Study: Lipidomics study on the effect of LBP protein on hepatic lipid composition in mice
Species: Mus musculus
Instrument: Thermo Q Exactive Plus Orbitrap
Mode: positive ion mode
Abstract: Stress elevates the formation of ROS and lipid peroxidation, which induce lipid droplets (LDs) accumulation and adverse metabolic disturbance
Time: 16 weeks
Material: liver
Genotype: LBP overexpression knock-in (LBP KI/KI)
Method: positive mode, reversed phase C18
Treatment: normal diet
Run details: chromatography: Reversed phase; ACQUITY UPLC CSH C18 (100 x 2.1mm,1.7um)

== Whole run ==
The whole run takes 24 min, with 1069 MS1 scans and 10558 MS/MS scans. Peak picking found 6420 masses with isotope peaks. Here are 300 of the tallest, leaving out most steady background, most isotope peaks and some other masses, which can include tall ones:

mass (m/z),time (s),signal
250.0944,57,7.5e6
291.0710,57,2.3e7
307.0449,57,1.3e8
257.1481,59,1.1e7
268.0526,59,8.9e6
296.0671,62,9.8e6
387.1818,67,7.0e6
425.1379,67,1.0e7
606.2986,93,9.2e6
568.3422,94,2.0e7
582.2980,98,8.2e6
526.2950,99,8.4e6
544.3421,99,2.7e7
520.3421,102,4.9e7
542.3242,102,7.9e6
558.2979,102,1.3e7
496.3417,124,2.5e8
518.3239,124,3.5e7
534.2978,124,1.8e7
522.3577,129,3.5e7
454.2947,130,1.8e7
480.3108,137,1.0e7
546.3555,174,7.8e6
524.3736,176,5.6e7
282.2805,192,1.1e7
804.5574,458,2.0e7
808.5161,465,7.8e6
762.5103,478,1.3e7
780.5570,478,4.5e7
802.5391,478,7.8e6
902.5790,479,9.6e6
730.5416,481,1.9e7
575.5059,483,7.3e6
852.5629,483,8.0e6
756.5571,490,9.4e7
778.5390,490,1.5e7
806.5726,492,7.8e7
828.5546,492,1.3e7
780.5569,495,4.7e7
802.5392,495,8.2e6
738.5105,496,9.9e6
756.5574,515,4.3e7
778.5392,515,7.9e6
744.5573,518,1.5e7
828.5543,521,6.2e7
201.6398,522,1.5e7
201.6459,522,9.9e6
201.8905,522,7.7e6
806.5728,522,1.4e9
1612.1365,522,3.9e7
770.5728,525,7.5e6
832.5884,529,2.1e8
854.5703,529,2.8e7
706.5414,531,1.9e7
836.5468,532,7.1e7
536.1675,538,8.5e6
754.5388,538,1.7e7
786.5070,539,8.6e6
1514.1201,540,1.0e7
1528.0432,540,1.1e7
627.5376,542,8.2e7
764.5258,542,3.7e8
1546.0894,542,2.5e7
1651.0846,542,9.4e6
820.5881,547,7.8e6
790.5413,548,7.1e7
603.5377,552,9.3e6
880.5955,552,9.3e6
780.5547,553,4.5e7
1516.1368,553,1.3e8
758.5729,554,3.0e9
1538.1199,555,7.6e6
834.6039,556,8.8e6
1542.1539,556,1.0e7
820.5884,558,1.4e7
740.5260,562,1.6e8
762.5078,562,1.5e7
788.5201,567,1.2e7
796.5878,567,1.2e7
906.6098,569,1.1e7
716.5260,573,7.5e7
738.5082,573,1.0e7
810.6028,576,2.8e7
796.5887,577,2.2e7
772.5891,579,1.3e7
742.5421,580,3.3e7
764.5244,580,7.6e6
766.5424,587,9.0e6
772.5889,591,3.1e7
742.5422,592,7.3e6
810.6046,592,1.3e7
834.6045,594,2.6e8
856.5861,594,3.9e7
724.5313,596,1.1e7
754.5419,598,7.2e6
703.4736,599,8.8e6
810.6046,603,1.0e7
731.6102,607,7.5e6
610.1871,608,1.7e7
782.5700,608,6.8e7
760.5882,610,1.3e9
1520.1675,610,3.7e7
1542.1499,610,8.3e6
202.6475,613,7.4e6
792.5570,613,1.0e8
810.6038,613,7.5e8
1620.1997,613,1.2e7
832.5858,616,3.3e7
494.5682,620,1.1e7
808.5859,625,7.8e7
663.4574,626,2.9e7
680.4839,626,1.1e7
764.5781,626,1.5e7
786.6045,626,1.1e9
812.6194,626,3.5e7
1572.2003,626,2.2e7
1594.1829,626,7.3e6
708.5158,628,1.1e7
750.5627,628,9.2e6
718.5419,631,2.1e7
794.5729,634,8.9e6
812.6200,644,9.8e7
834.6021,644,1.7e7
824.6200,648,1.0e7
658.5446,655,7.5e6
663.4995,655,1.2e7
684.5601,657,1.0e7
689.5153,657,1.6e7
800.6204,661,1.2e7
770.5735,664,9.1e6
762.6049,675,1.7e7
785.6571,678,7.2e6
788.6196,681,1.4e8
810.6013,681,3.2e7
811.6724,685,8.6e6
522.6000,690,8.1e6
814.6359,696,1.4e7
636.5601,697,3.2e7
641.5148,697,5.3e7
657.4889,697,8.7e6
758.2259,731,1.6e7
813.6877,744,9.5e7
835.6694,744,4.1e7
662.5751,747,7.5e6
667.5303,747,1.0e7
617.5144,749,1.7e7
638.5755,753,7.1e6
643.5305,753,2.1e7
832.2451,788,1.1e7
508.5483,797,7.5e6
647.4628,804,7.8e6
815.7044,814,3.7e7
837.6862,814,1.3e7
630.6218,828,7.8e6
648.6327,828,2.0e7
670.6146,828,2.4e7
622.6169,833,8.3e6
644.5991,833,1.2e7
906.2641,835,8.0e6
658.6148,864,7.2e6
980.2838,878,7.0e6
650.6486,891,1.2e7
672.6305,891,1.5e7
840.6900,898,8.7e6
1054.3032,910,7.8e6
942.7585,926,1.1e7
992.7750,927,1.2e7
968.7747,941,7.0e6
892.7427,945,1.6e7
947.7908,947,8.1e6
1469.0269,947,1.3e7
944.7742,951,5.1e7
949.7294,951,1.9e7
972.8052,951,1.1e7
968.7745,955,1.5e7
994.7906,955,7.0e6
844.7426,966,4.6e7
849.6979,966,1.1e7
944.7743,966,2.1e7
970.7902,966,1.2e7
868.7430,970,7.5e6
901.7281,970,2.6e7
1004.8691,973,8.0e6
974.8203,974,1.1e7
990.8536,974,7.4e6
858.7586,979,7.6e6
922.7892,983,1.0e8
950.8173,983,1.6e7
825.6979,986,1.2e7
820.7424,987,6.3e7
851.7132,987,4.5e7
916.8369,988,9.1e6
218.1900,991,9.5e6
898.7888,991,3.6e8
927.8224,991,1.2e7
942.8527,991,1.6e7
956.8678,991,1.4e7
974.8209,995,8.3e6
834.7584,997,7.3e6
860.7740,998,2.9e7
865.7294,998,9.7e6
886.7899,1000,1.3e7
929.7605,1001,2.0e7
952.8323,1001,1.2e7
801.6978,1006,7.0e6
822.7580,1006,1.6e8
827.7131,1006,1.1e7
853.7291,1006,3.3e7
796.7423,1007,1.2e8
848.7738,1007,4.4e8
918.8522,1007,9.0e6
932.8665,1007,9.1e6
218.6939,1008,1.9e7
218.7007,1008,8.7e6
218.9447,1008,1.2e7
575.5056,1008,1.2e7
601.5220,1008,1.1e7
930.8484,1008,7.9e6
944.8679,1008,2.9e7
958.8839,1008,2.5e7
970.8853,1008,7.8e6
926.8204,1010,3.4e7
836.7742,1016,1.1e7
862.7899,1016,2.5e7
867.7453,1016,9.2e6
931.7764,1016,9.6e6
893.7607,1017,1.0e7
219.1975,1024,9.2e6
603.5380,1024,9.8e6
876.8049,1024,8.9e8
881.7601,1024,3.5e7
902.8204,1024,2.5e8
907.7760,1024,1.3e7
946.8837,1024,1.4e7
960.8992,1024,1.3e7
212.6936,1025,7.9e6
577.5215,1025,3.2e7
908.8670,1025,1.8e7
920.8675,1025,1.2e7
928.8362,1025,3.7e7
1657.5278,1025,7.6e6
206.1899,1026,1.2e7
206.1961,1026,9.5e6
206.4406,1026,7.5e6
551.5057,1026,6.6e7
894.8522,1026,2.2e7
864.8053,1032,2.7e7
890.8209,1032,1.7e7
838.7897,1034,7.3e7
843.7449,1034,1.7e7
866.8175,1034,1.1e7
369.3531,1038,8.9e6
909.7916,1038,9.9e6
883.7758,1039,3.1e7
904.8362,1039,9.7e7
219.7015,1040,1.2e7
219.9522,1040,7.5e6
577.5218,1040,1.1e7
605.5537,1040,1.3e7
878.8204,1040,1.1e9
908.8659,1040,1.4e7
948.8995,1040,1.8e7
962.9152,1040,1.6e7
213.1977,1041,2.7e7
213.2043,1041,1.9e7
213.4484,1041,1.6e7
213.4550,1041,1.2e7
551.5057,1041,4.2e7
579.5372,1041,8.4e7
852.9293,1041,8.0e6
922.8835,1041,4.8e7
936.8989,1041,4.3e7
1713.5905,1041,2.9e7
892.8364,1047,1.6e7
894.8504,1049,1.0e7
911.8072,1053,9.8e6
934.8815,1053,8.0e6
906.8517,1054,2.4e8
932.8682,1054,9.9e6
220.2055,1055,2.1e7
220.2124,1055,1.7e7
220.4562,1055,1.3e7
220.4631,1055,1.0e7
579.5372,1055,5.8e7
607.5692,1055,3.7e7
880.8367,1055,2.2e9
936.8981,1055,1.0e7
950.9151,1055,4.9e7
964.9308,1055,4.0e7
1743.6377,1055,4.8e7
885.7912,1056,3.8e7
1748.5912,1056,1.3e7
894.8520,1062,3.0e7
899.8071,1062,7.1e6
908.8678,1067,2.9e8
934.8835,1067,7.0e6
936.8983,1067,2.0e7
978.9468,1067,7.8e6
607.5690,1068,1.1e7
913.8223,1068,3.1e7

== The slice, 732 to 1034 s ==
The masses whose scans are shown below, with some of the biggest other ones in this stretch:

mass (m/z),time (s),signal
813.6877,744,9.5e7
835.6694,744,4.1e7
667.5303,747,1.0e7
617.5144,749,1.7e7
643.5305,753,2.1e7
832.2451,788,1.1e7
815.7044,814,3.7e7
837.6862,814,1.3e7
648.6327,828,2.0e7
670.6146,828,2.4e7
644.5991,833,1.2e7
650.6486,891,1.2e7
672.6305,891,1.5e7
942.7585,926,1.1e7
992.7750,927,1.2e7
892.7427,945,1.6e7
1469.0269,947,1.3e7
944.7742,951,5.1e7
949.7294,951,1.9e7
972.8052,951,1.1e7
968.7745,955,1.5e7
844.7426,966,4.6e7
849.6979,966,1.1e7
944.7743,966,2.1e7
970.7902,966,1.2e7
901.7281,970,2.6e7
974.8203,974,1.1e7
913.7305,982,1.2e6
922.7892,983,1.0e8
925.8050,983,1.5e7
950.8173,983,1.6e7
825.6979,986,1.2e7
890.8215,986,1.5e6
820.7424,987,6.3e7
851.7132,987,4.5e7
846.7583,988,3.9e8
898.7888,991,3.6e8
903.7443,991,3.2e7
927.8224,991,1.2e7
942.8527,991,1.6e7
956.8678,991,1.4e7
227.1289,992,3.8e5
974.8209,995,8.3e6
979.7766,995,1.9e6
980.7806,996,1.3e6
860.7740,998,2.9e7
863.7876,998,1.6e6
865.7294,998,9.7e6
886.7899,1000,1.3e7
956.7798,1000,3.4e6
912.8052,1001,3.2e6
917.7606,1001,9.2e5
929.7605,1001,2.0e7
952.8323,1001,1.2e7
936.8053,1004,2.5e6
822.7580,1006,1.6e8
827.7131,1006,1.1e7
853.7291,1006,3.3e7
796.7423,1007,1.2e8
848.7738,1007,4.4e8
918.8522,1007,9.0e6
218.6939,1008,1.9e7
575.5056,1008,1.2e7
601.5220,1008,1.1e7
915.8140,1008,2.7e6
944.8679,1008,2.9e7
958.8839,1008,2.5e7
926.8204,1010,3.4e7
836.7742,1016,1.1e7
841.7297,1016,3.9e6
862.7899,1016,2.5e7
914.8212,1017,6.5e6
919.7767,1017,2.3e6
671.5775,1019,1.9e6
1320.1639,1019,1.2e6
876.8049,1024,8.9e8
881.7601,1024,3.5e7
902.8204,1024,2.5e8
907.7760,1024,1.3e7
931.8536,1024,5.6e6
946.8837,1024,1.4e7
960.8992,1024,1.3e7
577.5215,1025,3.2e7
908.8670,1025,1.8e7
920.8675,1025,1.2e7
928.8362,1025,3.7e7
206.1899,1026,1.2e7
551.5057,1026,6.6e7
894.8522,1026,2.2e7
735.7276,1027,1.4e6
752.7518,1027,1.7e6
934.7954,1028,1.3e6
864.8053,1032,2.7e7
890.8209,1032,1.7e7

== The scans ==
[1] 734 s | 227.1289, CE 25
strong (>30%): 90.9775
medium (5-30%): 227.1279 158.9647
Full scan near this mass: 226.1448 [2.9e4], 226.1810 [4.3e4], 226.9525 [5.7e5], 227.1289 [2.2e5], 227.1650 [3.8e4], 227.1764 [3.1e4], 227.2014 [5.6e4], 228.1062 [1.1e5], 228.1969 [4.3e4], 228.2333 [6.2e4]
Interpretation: Tentative composition C12H19O4+. May be an in-source fragment. Some main peaks are unassigned, so the spectrum may be mixed. The spectrum may be mixed.

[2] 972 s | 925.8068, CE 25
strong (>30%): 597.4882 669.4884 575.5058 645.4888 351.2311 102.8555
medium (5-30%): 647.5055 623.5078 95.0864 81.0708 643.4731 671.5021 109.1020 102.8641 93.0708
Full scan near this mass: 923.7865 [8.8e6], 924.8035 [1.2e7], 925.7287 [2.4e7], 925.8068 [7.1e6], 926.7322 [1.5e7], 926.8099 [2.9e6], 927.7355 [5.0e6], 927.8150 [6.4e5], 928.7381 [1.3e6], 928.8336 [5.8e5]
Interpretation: Tentative composition C59H106NO6+. The selected precursor is its M+1 isotope peak. The spectrum may be mixed.

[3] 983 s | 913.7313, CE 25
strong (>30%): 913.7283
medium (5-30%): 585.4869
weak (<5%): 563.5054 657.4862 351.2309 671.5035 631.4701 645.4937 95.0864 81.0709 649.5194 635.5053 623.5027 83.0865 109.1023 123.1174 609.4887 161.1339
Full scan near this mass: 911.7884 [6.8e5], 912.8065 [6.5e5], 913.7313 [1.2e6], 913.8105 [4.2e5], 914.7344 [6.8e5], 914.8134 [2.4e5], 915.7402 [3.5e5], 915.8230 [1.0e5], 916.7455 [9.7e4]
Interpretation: The ion is C58H98NaO6+. This ion alone may not settle the call.

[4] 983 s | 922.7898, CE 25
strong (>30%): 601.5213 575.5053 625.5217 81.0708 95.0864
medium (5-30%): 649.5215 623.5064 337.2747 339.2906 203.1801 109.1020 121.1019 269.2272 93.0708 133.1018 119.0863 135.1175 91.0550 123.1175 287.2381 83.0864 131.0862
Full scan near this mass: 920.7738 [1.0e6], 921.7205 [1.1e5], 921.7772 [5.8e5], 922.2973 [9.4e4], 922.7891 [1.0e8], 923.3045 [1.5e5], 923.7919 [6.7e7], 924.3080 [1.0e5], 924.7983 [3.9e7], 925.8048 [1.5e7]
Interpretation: [M+NH4]+ of TG 56:7, C59H100O6 (rule-based lipid annotation). Sum composition; the individual chains are not resolved.
Annotated peaks:
  m/z 81.0708 C6H9+
  m/z 83.0864 C6H11+
  m/z 91.0550 C7H7+
  m/z 93.0708 C7H9+
  m/z 95.0864 C7H11+
  m/z 109.1020 C8H13+
  m/z 119.0863 C9H11+
  m/z 121.1019 C9H13+
  m/z 123.1175 C9H15+
  m/z 131.0862 C10H11+
  m/z 133.1018 C10H13+
  m/z 135.1175 C10H15+
  m/z 623.5064 C41H67O4+

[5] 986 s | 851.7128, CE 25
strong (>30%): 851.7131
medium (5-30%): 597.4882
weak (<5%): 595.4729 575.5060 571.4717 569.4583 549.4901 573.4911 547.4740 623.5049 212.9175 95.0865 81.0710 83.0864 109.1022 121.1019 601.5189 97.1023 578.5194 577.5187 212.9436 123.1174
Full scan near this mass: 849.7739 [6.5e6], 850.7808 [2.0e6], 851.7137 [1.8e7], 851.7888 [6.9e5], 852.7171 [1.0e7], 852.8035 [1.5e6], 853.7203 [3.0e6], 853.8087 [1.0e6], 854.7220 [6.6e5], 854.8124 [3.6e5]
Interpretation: Likely formula C53H96O6 ([M+Na]+, ion C53H96NaO6+). Likely class: Glycerolipids.
Annotated peaks:
  m/z 81.0710 C6H9+
  m/z 83.0864 C6H11+
  m/z 95.0865 C7H11+
  m/z 97.1023 C7H13+
  m/z 109.1022 C8H13+
  m/z 121.1019 C9H13+
  m/z 123.1174 C9H15+
  m/z 547.4740 C33H64NaO4+
  m/z 549.4901 C33H66NaO4+
  m/z 569.4583 C35H62NaO4+
  m/z 575.5060 C35H68NaO4+
  m/z 595.4729 C37H64NaO4+
  m/z 597.4882 C37H66NaO4+
  m/z 623.5049 C39H68NaO4+
  m/z 851.7131 precursor

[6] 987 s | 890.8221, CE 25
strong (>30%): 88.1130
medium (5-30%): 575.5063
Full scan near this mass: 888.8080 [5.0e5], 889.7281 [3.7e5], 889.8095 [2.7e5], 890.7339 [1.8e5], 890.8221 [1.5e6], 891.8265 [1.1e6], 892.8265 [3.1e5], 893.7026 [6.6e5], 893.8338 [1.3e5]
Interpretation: The ion is C56H108NO6+. Likely class: Glycerolipids.
Annotated peaks:
  m/z 575.5063 C37H67O4+

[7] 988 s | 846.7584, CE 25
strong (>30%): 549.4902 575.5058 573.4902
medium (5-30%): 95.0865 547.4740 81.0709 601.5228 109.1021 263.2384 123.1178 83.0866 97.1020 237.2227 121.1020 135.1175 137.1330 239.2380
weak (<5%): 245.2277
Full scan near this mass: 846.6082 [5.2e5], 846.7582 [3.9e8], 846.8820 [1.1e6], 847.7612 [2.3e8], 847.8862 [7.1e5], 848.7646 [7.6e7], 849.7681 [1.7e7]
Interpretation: Appears at about the same time as scan 5, and together they fit one molecule, C53H96O6, as [M+Na]+ there and [M+NH4]+ here. Lipid: TG 50:3 (C53H96O6, [M+NH4]+). Sum composition; the individual chains are not resolved.
Annotated peaks:
  m/z 81.0709 C6H9+
  m/z 83.0866 C6H11+
  m/z 95.0865 C7H11+
  m/z 97.1020 C7H13+
  m/z 109.1021 C8H13+
  m/z 121.1020 C9H13+
  m/z 123.1178 C9H15+
  m/z 135.1175 C10H15+
  m/z 137.1330 C10H17+
  m/z 237.2227 C16H29O+
  m/z 239.2380 C16H31O+
  m/z 245.2277 C18H29+
  m/z 263.2384 C18H31O+
  m/z 601.5228 C39H69O4+

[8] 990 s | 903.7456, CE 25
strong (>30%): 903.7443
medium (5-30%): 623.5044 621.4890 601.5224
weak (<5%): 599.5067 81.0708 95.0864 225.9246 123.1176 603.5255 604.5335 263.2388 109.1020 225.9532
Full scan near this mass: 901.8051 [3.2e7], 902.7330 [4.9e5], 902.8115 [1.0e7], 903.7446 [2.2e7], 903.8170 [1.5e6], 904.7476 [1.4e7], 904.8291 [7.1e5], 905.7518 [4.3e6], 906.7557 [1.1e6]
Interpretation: Likely formula C57H100O6 ([M+Na]+, ion C57H100NaO6+). Likely class: Glycerolipids.
Annotated peaks:
  m/z 81.0708 C6H9+
  m/z 95.0864 C7H11+
  m/z 109.1020 C8H13+
  m/z 123.1176 C9H15+
  m/z 263.2388 C18H31O+
  m/z 621.4890 C39H66NaO4+
  m/z 623.5044 C39H68NaO4+
  m/z 903.7443 precursor

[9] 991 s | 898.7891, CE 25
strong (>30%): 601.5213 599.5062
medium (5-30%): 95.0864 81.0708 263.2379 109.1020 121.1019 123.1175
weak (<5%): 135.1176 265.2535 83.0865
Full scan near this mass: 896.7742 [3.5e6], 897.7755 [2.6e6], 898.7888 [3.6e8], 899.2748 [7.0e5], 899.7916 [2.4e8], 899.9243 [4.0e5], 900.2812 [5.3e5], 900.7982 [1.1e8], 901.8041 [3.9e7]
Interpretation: Elutes with scan 8, and the two masses fit one molecule, C57H100O6, as [M+Na]+ there and [M+NH4]+ here. Lipid: TG 54:5 (C57H100O6, [M+NH4]+). Only the total of carbons and double bonds is known.
Annotated peaks:
  m/z 81.0708 C6H9+
  m/z 83.0865 C6H11+
  m/z 95.0864 C7H11+
  m/z 109.1020 C8H13+
  m/z 121.1019 C9H13+
  m/z 123.1175 C9H15+
  m/z 135.1176 C10H15+

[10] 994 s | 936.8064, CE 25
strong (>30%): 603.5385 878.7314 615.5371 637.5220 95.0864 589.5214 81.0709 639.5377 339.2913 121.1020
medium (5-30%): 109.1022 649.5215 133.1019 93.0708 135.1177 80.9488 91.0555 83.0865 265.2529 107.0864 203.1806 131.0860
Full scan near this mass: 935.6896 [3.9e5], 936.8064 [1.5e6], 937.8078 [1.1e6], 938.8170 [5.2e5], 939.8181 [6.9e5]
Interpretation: The ion is C60H106NO6+. Likely class: Glycerolipids.
Annotated peaks:
  m/z 81.0709 C6H9+
  m/z 83.0865 C6H11+
  m/z 91.0555 C7H7+
  m/z 93.0708 C7H9+
  m/z 95.0864 C7H11+
  m/z 107.0864 C8H11+
  m/z 109.1022 C8H13+
  m/z 121.1020 C9H13+
  m/z 131.0860 C10H11+
  m/z 133.1019 C10H13+
  m/z 135.1177 C10H15+
  m/z 203.1806 C15H23+
  m/z 339.2913 C21H39O3+
  m/z 603.5385 C39H71O4+
  m/z 878.7314 C56H96NO6+ (loss of C4H10)

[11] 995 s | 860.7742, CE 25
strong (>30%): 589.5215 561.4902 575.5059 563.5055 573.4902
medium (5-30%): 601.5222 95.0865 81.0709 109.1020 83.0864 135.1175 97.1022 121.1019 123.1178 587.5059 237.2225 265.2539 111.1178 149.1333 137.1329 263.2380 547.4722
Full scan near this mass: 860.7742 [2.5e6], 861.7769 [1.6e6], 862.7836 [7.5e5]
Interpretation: triacylglycerol; TG 51:3; C54H98O6; [M+NH4]+.
Annotated peaks:
  m/z 81.0709 C6H9+
  m/z 83.0864 C6H11+
  m/z 95.0865 C7H11+
  m/z 97.1022 C7H13+
  m/z 109.1020 C8H13+
  m/z 111.1178 C8H15+
  m/z 121.1019 C9H13+
  m/z 123.1178 C9H15+
  m/z 135.1175 C10H15+
  m/z 137.1329 C10H17+
  m/z 149.1333 C11H17+
  m/z 237.2225 C16H29O+
  m/z 265.2539 C18H33O+
  m/z 601.5222 C39H69O4+

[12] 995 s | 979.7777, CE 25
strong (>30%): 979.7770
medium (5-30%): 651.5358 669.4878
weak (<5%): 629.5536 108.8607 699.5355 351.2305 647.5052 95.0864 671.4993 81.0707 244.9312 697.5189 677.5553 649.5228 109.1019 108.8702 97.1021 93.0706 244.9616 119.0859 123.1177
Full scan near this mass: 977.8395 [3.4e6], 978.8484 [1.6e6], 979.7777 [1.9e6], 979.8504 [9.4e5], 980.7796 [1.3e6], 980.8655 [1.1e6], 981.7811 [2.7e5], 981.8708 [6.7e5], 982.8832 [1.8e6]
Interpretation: Fragments with one fitting formula: 123.1177 C9H15+, 119.0859 C9H11+, 109.1019 C8H13+, 97.1021 C7H13+, 95.0864 C7H11+, 93.0706 C7H9+, 81.0707 C6H9+. No formula scored well. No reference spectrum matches.

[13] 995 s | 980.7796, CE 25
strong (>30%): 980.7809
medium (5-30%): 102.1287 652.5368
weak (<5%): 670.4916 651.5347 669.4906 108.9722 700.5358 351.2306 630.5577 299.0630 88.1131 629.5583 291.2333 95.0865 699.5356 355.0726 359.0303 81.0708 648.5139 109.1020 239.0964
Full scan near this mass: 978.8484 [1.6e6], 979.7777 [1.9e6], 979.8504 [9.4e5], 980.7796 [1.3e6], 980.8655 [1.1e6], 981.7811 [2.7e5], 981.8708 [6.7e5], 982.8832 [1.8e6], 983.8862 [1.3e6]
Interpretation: Fragments with one fitting formula: 109.1020 C8H13+, 102.1287 C6H16N+, 95.0865 C7H11+, 88.1131 C5H14N+, 81.0708 C6H9+. No formula scored well. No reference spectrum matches.

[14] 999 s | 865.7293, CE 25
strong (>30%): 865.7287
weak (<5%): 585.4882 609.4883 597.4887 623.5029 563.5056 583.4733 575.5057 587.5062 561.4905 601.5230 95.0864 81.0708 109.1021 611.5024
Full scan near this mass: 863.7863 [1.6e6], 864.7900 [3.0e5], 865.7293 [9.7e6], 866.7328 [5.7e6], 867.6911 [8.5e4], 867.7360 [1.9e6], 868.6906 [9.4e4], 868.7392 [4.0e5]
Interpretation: Elutes with scan 11, and together they fit one molecule, C54H98O6, as [M+NH4]+ there and [M+Na]+ here. The ion is then C54H98NaO6+.
Annotated peaks:
  m/z 81.0708 C6H9+
  m/z 95.0864 C7H11+
  m/z 109.1021 C8H13+
  m/z 563.5056 C34H68NaO4+
  m/z 575.5057 C35H68NaO4+
  m/z 583.4733 C36H64NaO4+
  m/z 585.4882 C36H66NaO4+
  m/z 597.4887 C37H66NaO4+
  m/z 609.4883 C38H66NaO4+
  m/z 865.7287 precursor

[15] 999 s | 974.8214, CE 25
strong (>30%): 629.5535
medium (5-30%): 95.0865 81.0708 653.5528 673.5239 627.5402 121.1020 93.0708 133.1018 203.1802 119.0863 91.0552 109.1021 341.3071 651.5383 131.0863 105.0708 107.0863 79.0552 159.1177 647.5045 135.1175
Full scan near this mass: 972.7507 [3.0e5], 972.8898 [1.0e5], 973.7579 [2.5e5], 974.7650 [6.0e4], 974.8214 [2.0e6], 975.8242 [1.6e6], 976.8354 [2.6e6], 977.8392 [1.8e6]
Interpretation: Tentative composition C63H108NO6+.
Annotated peaks:
  m/z 79.0552 C6H7+
  m/z 81.0708 C6H9+
  m/z 91.0552 C7H7+
  m/z 93.0708 C7H9+
  m/z 95.0865 C7H11+
  m/z 105.0708 C8H9+
  m/z 107.0863 C8H11+
  m/z 109.1021 C8H13+
  m/z 119.0863 C9H11+
  m/z 121.1020 C9H13+
  m/z 131.0863 C10H11+
  m/z 133.1018 C10H13+
  m/z 135.1175 C10H15+
  m/z 159.1177 C12H15+
  m/z 203.1802 C15H23+
  m/z 341.3071 C21H41O3+
  m/z 627.5402 C41H71O4+
  m/z 629.5535 C41H73O4+
  m/z 651.5383 C43H71O4+
  m/z 673.5239 C45H69O4+

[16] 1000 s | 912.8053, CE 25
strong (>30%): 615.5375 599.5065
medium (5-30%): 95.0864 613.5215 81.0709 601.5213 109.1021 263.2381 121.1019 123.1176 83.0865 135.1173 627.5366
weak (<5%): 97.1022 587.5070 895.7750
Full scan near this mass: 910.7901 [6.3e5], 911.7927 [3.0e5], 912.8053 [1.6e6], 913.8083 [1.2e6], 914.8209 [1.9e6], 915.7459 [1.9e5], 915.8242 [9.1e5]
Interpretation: Level 3: TG 55:5 | C58H102O6 | [M+NH4]+.
Annotated peaks:
  m/z 81.0709 C6H9+
  m/z 83.0865 C6H11+
  m/z 95.0864 C7H11+
  m/z 97.1022 C7H13+
  m/z 109.1021 C8H13+
  m/z 121.1019 C9H13+
  m/z 123.1176 C9H15+
  m/z 135.1173 C10H15+
  m/z 587.5070 C38H67O4+
  m/z 599.5065 C39H67O4+

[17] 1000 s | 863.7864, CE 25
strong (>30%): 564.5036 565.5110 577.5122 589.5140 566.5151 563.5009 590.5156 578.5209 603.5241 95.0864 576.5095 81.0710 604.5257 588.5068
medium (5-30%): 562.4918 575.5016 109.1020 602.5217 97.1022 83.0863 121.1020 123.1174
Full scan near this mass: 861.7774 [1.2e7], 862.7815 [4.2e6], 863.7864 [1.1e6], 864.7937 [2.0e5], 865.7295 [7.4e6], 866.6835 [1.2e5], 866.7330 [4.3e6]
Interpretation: The ion is C53H103N2O6+. This ion alone may not settle the call.
Annotated peaks:
  m/z 81.0710 C6H9+
  m/z 83.0863 C6H11+
  m/z 95.0864 C7H11+
  m/z 97.1022 C7H13+
  m/z 109.1020 C8H13+
  m/z 121.1020 C9H13+
  m/z 123.1174 C9H15+
  m/z 564.5036 C35H66NO4+
  m/z 577.5122 C36H67NO4+•
  m/z 578.5209 C36H68NO4+

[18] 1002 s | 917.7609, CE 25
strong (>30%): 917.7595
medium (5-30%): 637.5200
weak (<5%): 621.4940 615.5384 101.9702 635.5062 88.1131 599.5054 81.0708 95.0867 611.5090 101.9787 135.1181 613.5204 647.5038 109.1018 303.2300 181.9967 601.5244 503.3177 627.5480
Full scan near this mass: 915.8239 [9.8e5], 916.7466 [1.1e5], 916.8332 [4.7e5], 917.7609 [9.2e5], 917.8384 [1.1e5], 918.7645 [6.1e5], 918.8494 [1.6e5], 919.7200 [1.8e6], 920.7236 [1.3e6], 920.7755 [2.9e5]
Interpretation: Appears at about the same time as scan 16, and the two masses fit one molecule, C58H102O6, as [M+NH4]+ there and [M+Na]+ here. That would make the ion C58H102NaO6+.
Annotated peaks:
  m/z 81.0708 C6H9+
  m/z 95.0867 C7H11+
  m/z 109.1018 C8H13+
  m/z 135.1181 C10H15+
  m/z 599.5054 C37H68NaO4+
  m/z 601.5244 C39H69O4+
  m/z 611.5090 C40H67O4+
  m/z 613.5204 C38H70NaO4+
  m/z 621.4940 C41H65O4+
  m/z 635.5062 C40H68NaO4+
  m/z 637.5200 C40H70NaO4+
  m/z 917.7595 precursor

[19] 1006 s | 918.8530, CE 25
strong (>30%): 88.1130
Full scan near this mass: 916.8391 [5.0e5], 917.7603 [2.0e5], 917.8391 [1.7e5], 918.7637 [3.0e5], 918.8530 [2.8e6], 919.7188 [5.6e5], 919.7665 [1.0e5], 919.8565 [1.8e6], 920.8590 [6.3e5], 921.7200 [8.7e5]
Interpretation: The ion is C58H112NO6+. Likely class: Glycerolipids.

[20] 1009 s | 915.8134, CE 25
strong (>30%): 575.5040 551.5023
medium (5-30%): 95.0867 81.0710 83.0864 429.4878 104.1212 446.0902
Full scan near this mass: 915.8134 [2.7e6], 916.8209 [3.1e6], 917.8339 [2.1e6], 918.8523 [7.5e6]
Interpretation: Fragments with one fitting formula: 95.0867 C7H11+, 83.0864 C6H11+, 81.0710 C6H9+. No formula scored well. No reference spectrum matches.

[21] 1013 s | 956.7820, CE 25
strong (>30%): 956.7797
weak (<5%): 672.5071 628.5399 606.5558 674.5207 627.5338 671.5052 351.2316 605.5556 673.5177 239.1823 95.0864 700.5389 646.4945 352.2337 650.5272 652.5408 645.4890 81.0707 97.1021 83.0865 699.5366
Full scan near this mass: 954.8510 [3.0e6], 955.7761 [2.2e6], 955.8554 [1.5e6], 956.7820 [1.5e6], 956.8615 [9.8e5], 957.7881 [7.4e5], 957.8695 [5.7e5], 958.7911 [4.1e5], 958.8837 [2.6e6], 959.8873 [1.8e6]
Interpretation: The ion is C61H104NaO6+. The selected precursor is its M+1 isotope peak.

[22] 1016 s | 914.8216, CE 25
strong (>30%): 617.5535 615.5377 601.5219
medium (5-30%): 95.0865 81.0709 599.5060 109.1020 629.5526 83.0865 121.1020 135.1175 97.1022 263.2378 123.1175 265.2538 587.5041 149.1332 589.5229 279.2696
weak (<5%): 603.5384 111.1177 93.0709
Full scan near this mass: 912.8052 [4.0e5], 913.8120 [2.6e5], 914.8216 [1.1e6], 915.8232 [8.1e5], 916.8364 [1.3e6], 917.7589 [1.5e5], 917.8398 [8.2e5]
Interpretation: Lipid: TG 55:4 (C58H104O6, [M+NH4]+). Only the total of carbons and double bonds is known.
Annotated peaks:
  m/z 81.0709 C6H9+
  m/z 83.0865 C6H11+
  m/z 93.0709 C7H9+
  m/z 95.0865 C7H11+
  m/z 97.1022 C7H13+
  m/z 109.1020 C8H13+
  m/z 111.1177 C8H15+
  m/z 121.1020 C9H13+
  m/z 123.1175 C9H15+
  m/z 135.1175 C10H15+
  m/z 149.1332 C11H17+
  m/z 279.2696 C19H35O+
  m/z 589.5229 C38H69O4+
  m/z 601.5219 C39H69O4+
  m/z 603.5384 C39H71O4+
  m/z 615.5377 C40H71O4+
  m/z 617.5535 C40H73O4+

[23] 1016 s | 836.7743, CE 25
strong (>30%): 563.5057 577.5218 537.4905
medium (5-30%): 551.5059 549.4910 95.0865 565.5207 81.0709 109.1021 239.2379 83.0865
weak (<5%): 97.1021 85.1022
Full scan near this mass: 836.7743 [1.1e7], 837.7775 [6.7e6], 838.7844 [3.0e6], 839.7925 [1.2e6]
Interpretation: Level 3: TG 49:1 | C52H98O6 | [M+NH4]+.
Annotated peaks:
  m/z 81.0709 C6H9+
  m/z 83.0865 C6H11+
  m/z 85.1022 C6H13+
  m/z 95.0865 C7H11+
  m/z 97.1021 C7H13+
  m/z 109.1021 C8H13+
  m/z 537.4905 C34H65O4+
  m/z 549.4910 C35H65O4+
  m/z 577.5218 C37H69O4+

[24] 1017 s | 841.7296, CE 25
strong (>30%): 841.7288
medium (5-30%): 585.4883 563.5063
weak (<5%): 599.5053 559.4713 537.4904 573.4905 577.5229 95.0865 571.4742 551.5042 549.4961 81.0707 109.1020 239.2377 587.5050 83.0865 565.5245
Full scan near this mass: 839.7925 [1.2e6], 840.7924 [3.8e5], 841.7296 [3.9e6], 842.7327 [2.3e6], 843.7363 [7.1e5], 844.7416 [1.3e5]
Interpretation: Comes out with scan 23, and the two masses fit one molecule, C52H98O6, as [M+NH4]+ there and [M+Na]+ here. So this ion is probably C52H98NaO6+.
Annotated peaks:
  m/z 81.0707 C6H9+
  m/z 83.0865 C6H11+
  m/z 95.0865 C7H11+
  m/z 109.1020 C8H13+
  m/z 551.5042 C33H68NaO4+
  m/z 565.5245 C36H69O4+
  m/z 571.4742 C35H64NaO4+
  m/z 585.4883 C36H66NaO4+
  m/z 587.5050 C36H68NaO4+
  m/z 599.5053 C37H68NaO4+
  m/z 841.7288 precursor

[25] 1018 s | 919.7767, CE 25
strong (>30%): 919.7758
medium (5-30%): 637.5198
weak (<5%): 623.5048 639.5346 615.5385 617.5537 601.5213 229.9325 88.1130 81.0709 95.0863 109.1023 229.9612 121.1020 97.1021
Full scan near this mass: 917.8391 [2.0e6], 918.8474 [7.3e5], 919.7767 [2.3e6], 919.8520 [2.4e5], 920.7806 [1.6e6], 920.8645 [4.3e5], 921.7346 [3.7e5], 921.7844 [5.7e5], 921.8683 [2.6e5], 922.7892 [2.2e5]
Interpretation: Elutes with scan 22, and the two masses fit one molecule, C58H104O6, as [M+NH4]+ there and [M+Na]+ here. The ion is then C58H104NaO6+.
Annotated peaks:
  m/z 81.0709 C6H9+
  m/z 95.0863 C7H11+
  m/z 97.1021 C7H13+
  m/z 109.1023 C8H13+
  m/z 121.1020 C9H13+
  m/z 601.5213 C37H70NaO4+
  m/z 623.5048 C39H68NaO4+
  m/z 637.5198 C40H70NaO4+
  m/z 919.7758 precursor

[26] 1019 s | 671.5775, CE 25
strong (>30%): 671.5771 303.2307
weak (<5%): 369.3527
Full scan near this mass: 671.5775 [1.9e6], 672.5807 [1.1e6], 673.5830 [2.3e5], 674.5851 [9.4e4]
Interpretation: Tentatively the lipid CE 18:2 (C45H76O2, [M+Na]+).

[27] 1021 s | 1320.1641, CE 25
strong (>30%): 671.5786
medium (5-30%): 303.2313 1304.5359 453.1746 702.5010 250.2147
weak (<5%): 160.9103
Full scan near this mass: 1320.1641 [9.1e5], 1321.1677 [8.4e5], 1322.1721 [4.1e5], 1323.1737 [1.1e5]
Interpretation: Comes out with scan 26, and together they fit one molecule, C45H76O2, as [M+Na]+ there and [2M+Na]+ here. The ion is then C90H152NaO4+.

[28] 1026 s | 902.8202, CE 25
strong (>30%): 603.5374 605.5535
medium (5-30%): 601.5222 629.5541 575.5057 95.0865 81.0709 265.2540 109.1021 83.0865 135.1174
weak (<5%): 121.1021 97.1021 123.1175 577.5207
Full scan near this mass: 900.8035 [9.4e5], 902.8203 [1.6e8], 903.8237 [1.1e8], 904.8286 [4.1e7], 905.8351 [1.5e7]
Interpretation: Lipid: TG 54:3 (C57H104O6, [M+NH4]+). Sum composition; the individual chains are not resolved.
Annotated peaks:
  m/z 81.0709 C6H9+
  m/z 83.0865 C6H11+
  m/z 95.0865 C7H11+
  m/z 97.1021 C7H13+
  m/z 109.1021 C8H13+
  m/z 121.1021 C9H13+
  m/z 123.1175 C9H15+
  m/z 135.1174 C10H15+
  m/z 265.2540 C18H33O+
  m/z 601.5222 C39H69O4+
  m/z 605.5535 C39H73O4+
  m/z 629.5541 C41H73O4+

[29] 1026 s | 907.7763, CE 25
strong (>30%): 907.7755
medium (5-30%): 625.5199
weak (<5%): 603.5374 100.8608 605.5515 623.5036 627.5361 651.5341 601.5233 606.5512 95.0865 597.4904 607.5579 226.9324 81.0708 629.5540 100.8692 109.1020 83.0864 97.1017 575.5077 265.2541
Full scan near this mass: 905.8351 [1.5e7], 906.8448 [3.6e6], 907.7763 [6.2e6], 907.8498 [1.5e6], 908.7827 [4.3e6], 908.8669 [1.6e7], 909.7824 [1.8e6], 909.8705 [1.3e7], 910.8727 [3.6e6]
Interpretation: Comes out with scan 28, and the two masses fit one molecule, C57H104O6, as [M+NH4]+ there and [M+Na]+ here. The ion is then C57H104NaO6+.
Annotated peaks:
  m/z 81.0708 C6H9+
  m/z 83.0864 C6H11+
  m/z 95.0865 C7H11+
  m/z 97.1017 C7H13+
  m/z 109.1020 C8H13+
  m/z 265.2541 C18H33O+
  m/z 597.4904 C37H66NaO4+
  m/z 603.5374 C37H72NaO4+
  m/z 605.5515 C37H74NaO4+
  m/z 625.5199 C39H70NaO4+
  m/z 627.5361 C39H72NaO4+
  m/z 907.7755 precursor

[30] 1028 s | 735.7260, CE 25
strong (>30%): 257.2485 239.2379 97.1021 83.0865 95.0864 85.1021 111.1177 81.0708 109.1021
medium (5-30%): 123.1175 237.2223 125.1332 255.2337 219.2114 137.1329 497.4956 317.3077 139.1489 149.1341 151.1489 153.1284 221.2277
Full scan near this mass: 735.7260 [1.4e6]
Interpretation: Tentative composition C48H95O4+.
Annotated peaks:
  m/z 81.0708 C6H9+
  m/z 83.0865 C6H11+
  m/z 85.1021 C6H13+
  m/z 95.0864 C7H11+
  m/z 97.1021 C7H13+
  m/z 109.1021 C8H13+
  m/z 111.1177 C8H15+
  m/z 123.1175 C9H15+
  m/z 125.1332 C9H17+
  m/z 137.1329 C10H17+
  m/z 139.1489 C10H19+
  m/z 149.1341 C11H17+
  m/z 151.1489 C11H19+
  m/z 153.1284 C10H17O+
  m/z 221.2277 C16H29+
  m/z 255.2337 C16H31O2+
  m/z 317.3077 C19H41O3+
  m/z 497.4956 C32H65O3+

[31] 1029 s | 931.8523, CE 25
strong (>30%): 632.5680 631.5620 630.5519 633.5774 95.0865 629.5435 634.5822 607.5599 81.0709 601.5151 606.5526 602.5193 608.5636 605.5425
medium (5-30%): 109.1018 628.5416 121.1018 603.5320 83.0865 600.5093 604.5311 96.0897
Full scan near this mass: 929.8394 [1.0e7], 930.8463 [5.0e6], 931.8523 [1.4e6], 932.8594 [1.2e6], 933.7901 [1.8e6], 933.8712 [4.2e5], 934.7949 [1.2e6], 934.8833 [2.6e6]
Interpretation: Fragments with one fitting formula: 121.1018 C9H13+, 109.1018 C8H13+, 95.0865 C7H11+, 83.0865 C6H11+, 81.0709 C6H9+. No formula scored well. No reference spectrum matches. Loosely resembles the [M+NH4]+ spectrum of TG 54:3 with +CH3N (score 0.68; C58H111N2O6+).

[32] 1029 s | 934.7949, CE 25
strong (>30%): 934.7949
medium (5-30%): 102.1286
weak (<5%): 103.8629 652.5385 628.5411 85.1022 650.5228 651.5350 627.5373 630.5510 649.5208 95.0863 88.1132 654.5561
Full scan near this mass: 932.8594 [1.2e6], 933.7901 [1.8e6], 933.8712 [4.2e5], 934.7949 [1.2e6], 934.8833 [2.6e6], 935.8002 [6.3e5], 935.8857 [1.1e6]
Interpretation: Tentative composition C59H106NaO6+. The selected precursor is its M+1 isotope peak. The spectrum may be mixed.

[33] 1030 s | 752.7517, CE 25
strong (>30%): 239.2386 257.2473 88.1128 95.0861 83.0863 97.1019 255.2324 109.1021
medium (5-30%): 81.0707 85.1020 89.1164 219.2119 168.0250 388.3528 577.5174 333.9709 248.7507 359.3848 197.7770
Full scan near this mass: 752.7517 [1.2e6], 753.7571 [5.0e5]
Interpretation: Tentative composition C48H98NO4+.
Annotated peaks:
  m/z 81.0707 C6H9+
  m/z 83.0863 C6H11+
  m/z 85.1020 C6H13+
  m/z 95.0861 C7H11+
  m/z 97.1019 C7H13+
  m/z 109.1021 C8H13+
  m/z 219.2119 C16H27+
  m/z 239.2386 C16H31O+

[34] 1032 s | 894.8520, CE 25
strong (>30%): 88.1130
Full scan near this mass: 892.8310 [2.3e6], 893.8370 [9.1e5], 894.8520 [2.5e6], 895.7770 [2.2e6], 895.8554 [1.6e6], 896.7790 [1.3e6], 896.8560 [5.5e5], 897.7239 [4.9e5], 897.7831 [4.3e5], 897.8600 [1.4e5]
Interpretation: Tentative composition C56H112NO6+. Likely class: Glycerolipids.

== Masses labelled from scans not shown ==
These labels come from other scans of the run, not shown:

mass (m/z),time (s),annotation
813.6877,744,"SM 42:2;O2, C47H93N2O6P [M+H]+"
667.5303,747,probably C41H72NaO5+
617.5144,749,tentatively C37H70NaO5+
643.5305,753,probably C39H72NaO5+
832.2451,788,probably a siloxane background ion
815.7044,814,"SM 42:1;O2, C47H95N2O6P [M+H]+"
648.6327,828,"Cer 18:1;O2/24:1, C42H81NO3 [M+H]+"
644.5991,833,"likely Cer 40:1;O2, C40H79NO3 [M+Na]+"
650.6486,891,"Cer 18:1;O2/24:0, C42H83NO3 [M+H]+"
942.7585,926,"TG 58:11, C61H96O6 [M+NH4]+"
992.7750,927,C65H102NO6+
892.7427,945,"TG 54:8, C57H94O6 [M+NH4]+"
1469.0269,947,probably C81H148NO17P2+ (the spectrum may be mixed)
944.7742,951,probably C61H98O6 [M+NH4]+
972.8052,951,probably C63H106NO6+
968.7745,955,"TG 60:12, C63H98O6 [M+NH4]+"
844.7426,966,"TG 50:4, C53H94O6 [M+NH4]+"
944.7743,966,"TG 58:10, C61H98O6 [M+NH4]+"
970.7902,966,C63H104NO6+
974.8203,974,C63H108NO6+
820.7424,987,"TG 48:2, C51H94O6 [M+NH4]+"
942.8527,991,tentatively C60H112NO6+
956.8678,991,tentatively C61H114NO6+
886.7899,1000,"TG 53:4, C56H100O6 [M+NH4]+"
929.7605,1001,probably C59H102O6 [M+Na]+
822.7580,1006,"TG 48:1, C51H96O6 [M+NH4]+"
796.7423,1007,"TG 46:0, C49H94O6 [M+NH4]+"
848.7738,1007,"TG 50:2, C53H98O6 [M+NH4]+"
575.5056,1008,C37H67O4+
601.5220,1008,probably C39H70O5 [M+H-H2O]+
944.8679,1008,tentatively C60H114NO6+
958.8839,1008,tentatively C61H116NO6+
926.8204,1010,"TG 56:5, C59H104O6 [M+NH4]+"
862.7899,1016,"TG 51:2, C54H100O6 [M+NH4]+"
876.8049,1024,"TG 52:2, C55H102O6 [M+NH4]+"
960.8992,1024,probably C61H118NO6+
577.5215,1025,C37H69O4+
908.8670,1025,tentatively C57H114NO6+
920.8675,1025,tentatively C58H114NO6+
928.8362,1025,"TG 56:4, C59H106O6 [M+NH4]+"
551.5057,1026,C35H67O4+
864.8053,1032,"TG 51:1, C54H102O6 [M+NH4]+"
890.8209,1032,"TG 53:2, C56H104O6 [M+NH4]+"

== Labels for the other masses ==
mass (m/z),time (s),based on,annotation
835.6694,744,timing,probably [M+Na]+ of the molecule that gives 813.6877 (SM 42:2;O2)
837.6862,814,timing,probably [M+Na]+ of the molecule that gives 815.7044 (SM 42:1;O2)
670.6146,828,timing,probably [M+Na]+ of the molecule that gives 648.6327 (Cer 18:1;O2/24:1)
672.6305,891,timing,probably [M+Na]+ of the molecule that gives 650.6486 (Cer 18:1;O2/24:0)
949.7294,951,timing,probably [M+Na]+ of the molecule that gives 944.7742 (C61H98O6)
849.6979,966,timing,probably [M+Na]+ of the molecule that gives 844.7426 (TG 50:4)
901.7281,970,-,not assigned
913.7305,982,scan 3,probably C58H98NaO6+
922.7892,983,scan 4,"TG 56:7, C59H100O6 [M+NH4]+"
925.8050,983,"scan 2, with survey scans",probably an isotope peak of 922.7892
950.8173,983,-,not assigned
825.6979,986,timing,probably [M+Na]+ of the molecule that gives 820.7424 (TG 48:2)
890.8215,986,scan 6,C56H108NO6+
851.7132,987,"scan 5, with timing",probably [M+Na]+ of the molecule that gives 846.7583 (TG 50:3)
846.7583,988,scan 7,"TG 50:3, C53H96O6 [M+NH4]+"
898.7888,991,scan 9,"TG 54:5, C57H100O6 [M+NH4]+"
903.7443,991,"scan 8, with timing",probably [M+Na]+ of the molecule that gives 898.7888 (TG 54:5)
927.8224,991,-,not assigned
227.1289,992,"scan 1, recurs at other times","tentatively C12H19O4+ (the spectrum may be mixed) (perhaps background, or a peak's tail)"
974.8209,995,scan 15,tentatively C63H108NO6+
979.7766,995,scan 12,not assigned
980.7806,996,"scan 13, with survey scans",probably an isotope peak of 979.7766
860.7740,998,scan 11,"TG 51:3, C54H98O6 [M+NH4]+"
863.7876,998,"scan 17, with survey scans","probably an isotope peak of 860.7740, and not the ion that its scan alone suggests"
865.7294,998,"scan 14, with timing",probably [M+Na]+ of the molecule that gives 860.7740 (TG 51:3)
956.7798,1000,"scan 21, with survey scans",probably an isotope peak of 955.7756
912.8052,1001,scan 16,"TG 55:5, C58H102O6 [M+NH4]+"
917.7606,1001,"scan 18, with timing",probably [M+Na]+ of the molecule that gives 912.8052 (TG 55:5)
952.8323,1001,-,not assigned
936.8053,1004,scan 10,C60H106NO6+
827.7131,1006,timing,probably [M+Na]+ of the molecule that gives 822.7580 (TG 48:1)
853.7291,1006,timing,probably [M+Na]+ of the molecule that gives 848.7738 (TG 50:2)
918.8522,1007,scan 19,C58H112NO6+
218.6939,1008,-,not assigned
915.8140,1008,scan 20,not assigned
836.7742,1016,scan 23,"TG 49:1, C52H98O6 [M+NH4]+"
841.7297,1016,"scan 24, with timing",probably [M+Na]+ of the molecule that gives 836.7742 (TG 49:1)
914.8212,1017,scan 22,"TG 55:4, C58H104O6 [M+NH4]+"
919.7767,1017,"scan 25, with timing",probably [M+Na]+ of the molecule that gives 914.8212 (TG 55:4)
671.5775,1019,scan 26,"tentatively CE 18:2, C45H76O2 [M+Na]+"
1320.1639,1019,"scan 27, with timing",probably [2M+Na]+ of the molecule that gives 671.5775 (tentatively CE 18:2)
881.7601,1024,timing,probably [M+Na]+ of the molecule that gives 876.8049 (TG 52:2)
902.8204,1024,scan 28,"TG 54:3, C57H104O6 [M+NH4]+"
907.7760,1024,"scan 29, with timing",probably [M+Na]+ of the molecule that gives 902.8204 (TG 54:3)
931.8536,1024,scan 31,not assigned
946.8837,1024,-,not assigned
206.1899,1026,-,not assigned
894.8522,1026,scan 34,tentatively C56H112NO6+
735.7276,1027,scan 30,tentatively C48H95O4+
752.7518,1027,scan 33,tentatively C48H98NO4+
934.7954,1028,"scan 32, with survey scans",probably an isotope peak of 933.7871

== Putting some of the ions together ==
- At 744 s, 2 masses probably come from one molecule, SM 42:2;O2 (C47H93N2O6P): 813.6877 [M+H]+ and 835.6694 [M+Na]+.
- At 814 s, 2 masses probably come from one molecule, SM 42:1;O2 (C47H95N2O6P): 815.7044 [M+H]+ and 837.6862 [M+Na]+.
- At 828 s, 2 masses probably come from one molecule, Cer 18:1;O2/24:1 (C42H81NO3): 648.6327 [M+H]+ and 670.6146 [M+Na]+.
- At 891 s, 2 masses probably come from one molecule, Cer 18:1;O2/24:0 (C42H83NO3): 650.6486 [M+H]+ and 672.6305 [M+Na]+.
- At 951 s, 2 masses probably come from one molecule, C61H98O6: 944.7742 [M+NH4]+ and 949.7294 [M+Na]+.
- At 966 s, 2 masses probably come from one molecule, TG 50:4 (C53H94O6): 844.7426 [M+NH4]+ and 849.6979 [M+Na]+.
- At 987 s, 2 masses probably come from one molecule, TG 48:2 (C51H94O6): 820.7424 [M+NH4]+ and 825.6979 [M+Na]+.
- At 988 s, 2 masses probably come from one molecule, TG 50:3 (C53H96O6): 846.7583 [M+NH4]+ and 851.7132 [M+Na]+.
- At 991 s, 2 masses probably come from one molecule, TG 54:5 (C57H100O6): 898.7888 [M+NH4]+ and 903.7443 [M+Na]+.
- At 998 s, 2 masses probably come from one molecule, TG 51:3 (C54H98O6): 860.7740 [M+NH4]+ and 865.7294 [M+Na]+.
- At 1001 s, 2 masses probably come from one molecule, TG 55:5 (C58H102O6): 912.8052 [M+NH4]+ and 917.7606 [M+Na]+.
- At 1006 s, 2 masses probably come from one molecule, TG 48:1 (C51H96O6): 822.7580 [M+NH4]+ and 827.7131 [M+Na]+.
- At 1007 s, 2 masses probably come from one molecule, TG 50:2 (C53H98O6): 848.7738 [M+NH4]+ and 853.7291 [M+Na]+.
- At 1016 s, 2 masses probably come from one molecule, TG 49:1 (C52H98O6): 836.7742 [M+NH4]+ and 841.7297 [M+Na]+.
- At 1017 s, 2 masses probably come from one molecule, TG 55:4 (C58H104O6): 914.8212 [M+NH4]+ and 919.7767 [M+Na]+.
- At 1019 s, 2 masses probably come from one molecule, tentatively CE 18:2 (C45H76O2): 671.5775 [M+Na]+ and 1320.1639 [2M+Na]+.
- At 1024 s, 2 masses probably come from one molecule, TG 54:3 (C57H104O6): 902.8204 [M+NH4]+ and 907.7760 [M+Na]+.
- At 1024 s, 2 masses probably come from one molecule, TG 52:2 (C55H102O6): 876.8049 [M+NH4]+ and 881.7601 [M+Na]+.